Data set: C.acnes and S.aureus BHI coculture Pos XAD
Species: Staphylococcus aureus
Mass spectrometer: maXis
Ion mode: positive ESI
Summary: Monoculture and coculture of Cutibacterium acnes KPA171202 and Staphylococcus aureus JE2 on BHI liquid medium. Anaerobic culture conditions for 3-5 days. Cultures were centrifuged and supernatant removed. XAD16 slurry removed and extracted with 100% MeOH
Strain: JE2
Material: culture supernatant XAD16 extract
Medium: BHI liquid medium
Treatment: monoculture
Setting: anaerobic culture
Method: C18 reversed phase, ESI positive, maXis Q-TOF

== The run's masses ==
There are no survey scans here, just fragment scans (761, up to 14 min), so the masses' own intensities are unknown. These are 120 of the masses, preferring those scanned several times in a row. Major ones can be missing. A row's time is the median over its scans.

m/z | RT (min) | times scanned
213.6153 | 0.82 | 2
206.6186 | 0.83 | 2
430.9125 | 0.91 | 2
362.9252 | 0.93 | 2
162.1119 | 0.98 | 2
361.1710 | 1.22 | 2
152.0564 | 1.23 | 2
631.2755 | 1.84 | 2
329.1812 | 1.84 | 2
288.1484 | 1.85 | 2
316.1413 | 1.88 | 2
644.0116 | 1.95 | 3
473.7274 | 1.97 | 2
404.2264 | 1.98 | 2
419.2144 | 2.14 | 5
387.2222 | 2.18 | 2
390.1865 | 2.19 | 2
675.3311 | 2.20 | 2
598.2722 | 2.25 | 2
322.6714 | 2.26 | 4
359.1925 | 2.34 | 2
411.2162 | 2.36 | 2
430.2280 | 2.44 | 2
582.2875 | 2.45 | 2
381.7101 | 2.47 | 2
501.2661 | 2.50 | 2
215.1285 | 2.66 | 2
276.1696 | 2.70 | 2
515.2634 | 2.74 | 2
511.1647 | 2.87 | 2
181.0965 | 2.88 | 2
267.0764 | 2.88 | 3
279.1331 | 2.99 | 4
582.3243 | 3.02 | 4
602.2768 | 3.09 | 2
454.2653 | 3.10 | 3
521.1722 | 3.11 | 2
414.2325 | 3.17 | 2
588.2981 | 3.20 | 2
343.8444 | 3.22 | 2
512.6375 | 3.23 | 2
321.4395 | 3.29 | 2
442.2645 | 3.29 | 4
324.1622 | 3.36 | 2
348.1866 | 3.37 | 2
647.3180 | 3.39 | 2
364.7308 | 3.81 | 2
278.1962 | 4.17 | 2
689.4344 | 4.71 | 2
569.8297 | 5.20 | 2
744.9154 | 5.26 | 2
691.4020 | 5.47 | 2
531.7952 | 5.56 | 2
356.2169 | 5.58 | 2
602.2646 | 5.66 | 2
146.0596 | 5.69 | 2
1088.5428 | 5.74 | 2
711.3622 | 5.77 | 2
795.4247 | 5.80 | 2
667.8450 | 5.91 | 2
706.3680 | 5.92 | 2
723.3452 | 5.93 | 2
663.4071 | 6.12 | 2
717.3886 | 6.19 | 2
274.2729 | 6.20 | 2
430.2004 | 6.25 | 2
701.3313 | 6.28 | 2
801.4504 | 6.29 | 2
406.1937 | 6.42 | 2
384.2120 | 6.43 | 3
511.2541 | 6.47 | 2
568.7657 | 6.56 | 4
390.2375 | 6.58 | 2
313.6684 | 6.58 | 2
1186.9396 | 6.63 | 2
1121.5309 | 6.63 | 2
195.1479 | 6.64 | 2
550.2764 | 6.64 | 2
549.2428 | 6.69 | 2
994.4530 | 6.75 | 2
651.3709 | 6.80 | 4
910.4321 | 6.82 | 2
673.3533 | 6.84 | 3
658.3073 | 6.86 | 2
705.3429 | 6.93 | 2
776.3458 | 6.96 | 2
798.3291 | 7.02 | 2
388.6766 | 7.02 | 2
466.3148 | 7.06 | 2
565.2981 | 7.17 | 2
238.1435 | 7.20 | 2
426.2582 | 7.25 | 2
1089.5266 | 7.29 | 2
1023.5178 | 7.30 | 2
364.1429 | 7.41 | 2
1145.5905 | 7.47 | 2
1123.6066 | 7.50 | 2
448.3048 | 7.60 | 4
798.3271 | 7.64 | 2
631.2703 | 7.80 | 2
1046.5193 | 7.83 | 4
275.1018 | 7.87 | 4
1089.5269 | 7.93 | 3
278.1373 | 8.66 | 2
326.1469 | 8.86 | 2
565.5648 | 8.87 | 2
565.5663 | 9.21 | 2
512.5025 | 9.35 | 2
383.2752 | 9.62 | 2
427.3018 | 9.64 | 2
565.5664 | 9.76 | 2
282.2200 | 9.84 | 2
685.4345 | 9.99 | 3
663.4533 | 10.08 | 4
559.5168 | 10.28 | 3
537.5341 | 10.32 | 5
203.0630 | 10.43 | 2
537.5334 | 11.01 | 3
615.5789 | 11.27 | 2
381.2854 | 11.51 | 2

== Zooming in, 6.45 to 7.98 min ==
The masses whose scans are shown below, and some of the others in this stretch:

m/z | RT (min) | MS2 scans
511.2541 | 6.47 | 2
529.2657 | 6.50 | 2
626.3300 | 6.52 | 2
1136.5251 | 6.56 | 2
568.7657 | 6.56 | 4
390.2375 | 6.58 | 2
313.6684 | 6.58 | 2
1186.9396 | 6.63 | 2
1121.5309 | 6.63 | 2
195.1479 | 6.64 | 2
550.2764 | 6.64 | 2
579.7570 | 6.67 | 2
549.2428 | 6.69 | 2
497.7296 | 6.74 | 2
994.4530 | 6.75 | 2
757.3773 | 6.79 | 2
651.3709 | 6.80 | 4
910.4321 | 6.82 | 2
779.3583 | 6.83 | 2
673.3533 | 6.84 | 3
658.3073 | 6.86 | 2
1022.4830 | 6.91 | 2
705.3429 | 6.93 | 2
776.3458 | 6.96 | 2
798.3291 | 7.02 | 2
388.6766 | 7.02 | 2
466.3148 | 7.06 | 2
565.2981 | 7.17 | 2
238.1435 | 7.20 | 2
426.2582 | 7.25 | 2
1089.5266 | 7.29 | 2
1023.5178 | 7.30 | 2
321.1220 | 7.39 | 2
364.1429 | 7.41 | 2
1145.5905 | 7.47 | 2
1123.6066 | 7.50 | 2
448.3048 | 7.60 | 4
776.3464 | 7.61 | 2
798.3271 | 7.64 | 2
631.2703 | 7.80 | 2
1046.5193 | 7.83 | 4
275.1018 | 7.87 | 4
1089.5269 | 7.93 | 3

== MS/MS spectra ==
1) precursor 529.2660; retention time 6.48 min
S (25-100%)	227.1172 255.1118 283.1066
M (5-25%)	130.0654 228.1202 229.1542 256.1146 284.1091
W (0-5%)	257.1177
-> Ion formula probably C27H37N4O7+. This ion alone may not settle the call.

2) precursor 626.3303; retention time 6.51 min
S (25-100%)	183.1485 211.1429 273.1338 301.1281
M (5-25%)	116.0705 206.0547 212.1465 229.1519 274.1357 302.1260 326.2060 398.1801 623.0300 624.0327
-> C31H44N7O7+; most likely C31H43N7O7 as [M+H]+. No structure assigned.

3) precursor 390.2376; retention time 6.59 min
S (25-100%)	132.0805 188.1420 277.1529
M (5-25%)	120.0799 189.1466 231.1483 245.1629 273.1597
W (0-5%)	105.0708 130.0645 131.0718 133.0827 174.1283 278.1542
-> Ion formula probably C21H32N3O4+.

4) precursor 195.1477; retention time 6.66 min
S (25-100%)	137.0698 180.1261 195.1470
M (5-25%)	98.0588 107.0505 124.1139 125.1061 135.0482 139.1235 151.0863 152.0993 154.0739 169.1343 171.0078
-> By mass alone: 139.1235 C8H15N2+. Candidate ion formulas, none certain: C11H19N2O+ 0.21.

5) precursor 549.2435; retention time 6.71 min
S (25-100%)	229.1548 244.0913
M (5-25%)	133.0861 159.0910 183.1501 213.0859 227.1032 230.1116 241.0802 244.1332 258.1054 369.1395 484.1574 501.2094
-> By mass alone: 159.0910 C10H11N2+, 133.0861 C6H13O3+.

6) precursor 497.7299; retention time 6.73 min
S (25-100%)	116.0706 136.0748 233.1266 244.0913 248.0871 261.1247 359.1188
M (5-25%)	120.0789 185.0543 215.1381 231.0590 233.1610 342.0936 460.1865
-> By mass alone: 116.0706 C5H10NO2+.

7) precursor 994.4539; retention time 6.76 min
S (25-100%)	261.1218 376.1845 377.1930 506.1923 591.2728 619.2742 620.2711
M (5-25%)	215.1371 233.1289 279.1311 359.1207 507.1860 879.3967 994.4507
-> Ion formula probably C47H64N9O15+.

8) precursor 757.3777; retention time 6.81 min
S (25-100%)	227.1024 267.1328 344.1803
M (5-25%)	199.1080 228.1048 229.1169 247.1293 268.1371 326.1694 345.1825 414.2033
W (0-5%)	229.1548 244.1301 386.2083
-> Ion formula probably C37H53N6O11+.

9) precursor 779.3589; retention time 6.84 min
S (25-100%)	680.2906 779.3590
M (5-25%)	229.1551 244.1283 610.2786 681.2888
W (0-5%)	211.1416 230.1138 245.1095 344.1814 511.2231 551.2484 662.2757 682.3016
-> Ion formula probably C37H52N6NaO11+. This ion alone may not settle the call.

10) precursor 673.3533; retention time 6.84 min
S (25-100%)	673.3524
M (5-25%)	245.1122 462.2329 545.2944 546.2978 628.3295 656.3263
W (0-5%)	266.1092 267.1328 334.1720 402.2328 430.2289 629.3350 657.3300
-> Losses from the precursor: NH3 to 656.3263, CH3NO to 628.3295. C31H50N6NaO9+; most likely C31H50N6O9 as [M+Na]+. No structure assigned.

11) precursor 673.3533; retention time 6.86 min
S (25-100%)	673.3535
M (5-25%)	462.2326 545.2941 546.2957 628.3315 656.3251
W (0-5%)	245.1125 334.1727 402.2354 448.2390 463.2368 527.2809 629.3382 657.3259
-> Losses from the precursor: NH3 to 656.3251, CH3NO to 628.3315. C31H50N6NaO9+; most likely C31H50N6O9 as [M+Na]+. No structure assigned.

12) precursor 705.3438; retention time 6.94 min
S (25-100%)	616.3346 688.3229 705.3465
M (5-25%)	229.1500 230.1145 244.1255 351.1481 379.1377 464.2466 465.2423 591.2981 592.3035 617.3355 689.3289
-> No annotation.

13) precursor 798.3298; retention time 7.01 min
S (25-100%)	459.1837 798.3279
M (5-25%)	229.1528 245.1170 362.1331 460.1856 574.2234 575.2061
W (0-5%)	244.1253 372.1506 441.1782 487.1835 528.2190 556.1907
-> C35H49N7NaO13+; most likely C35H49N7O13 as [M+Na]+. No structure assigned. This ion alone may not settle the call.

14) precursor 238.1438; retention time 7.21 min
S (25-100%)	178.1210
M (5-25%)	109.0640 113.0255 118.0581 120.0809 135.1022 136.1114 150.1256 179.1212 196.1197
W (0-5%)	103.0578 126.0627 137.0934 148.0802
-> Ion formula C13H20NO3+; adduct and structure open. This scan alone may not settle the call.

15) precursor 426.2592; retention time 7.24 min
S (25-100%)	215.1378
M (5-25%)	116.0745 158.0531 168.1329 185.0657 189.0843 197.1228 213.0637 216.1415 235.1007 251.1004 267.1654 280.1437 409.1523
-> Ion formula probably C21H36N3O6+.
Chance of each structure for C21H35N3O6 [M+H]+:
- CC1(C)CCC(CC(NC(=O)C(CC2CC2)NC(=O)OC(C)(C)C)C(=O)O)C(=O)N1 (0.13)
- COC(=O)C(CC1CC(C)(C)NC1=O)NC(=O)C(CC1CC1)NC(=O)OC(C)(C)C (0.04)
- none of these (0.83)

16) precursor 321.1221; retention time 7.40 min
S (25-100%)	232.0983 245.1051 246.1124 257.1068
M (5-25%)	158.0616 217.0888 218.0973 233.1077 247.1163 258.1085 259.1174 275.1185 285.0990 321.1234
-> Losses from the precursor: CH2O2 + H2O to 257.1068. C19H17N2O3+; most likely C19H16N2O3 as [M+H]+. No structure assigned.

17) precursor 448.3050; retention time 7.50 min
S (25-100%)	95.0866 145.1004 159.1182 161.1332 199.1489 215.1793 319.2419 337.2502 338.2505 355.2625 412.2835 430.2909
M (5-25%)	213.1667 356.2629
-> Losses from the precursor: 2 H2O to 412.2835. C26H42NO5+; most likely C26H41NO5 as [M+H]+. No structure assigned.

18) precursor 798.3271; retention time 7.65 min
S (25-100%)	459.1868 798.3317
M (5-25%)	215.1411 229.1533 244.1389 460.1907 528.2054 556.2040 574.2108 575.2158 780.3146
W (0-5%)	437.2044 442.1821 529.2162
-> Losses from the precursor: H2O to 780.3146. C35H49N7NaO13+; most likely C35H49N7O13 as [M+Na]+. No structure assigned. This ion alone may not settle the call.

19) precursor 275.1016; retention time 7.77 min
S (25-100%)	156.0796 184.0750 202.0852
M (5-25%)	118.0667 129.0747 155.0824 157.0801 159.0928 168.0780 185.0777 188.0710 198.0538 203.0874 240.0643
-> Candidate ion formulas, none certain: C14H15N2O4+ 0.77. The first would be C14H14N2O4 as [M+H]+.

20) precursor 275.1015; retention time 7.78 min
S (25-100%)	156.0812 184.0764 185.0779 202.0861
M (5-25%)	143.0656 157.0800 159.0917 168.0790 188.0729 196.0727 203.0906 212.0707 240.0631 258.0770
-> By mass alone: 156.0812 C11H10N+. Candidate ion formulas, none certain: C14H15N2O4+ 0.94. The first would be C14H14N2O4 as [M+H]+.

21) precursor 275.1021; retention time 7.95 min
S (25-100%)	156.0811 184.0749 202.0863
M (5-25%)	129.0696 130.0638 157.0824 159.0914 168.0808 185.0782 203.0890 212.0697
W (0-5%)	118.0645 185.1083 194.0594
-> By mass alone: 159.0914 C10H11N2+, 156.0811 C11H10N+, 129.0696 C10H9+. Candidate ion formulas, none certain: C14H15N2O4+ 0.69. The first would be C14H14N2O4 as [M+H]+.

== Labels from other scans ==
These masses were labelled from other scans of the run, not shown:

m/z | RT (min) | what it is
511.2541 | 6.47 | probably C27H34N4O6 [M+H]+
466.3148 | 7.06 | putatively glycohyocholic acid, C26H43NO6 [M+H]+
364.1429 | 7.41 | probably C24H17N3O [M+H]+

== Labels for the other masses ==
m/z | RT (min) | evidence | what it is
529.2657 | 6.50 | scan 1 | tentatively C27H37N4O7+
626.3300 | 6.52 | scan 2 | probably C31H43N7O7 [M+H]+
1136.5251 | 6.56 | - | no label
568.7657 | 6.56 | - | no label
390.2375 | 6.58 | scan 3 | tentatively C21H32N3O4+
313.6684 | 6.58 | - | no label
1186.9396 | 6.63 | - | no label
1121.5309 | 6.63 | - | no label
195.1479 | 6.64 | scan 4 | no label
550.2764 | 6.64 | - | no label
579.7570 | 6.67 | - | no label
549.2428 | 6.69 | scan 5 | no label
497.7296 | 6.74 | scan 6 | no label
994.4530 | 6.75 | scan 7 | tentatively C47H64N9O15+
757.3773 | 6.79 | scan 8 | tentatively C37H53N6O11+
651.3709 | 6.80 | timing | probably [M+H]+ of the molecule that gives 673.3533 (C31H50N6O9)
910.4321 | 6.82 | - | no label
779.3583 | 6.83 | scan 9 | tentatively C37H52N6NaO11+
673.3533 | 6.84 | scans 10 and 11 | probably C31H50N6O9 [M+Na]+
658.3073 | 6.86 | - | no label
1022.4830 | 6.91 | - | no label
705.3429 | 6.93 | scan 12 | no label
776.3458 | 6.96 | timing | probably [M+H]+ of the molecule that gives 798.3291 (C35H49N7O13)
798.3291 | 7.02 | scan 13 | probably C35H49N7O13 [M+Na]+
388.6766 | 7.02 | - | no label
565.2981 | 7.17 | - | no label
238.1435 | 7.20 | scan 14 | probably C13H20NO3+
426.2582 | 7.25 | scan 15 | tentatively C21H36N3O6+
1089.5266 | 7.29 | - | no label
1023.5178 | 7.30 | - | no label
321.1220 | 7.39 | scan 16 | probably C19H16N2O3 [M+H]+
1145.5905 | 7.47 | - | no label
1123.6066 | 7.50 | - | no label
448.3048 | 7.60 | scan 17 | probably C26H41NO5 [M+H]+
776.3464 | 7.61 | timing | probably [M+H]+ of the molecule that gives 798.3271 (C35H49N7O13)
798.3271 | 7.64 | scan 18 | probably C35H49N7O13 [M+Na]+
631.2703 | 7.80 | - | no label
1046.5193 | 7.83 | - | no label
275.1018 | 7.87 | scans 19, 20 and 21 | no label
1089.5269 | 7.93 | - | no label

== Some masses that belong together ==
- At 6.84 min, 2 masses probably come from one molecule, C31H50N6O9: 673.3533 [M+Na]+ and 651.3709 [M+H]+.
- At 7.02 min, 2 masses probably come from one molecule, C35H49N7O13: 798.3291 [M+Na]+ and 776.3458 [M+H]+.
- At 7.64 min, 2 masses probably come from one molecule, C35H49N7O13: 798.3271 [M+Na]+ and 776.3464 [M+H]+.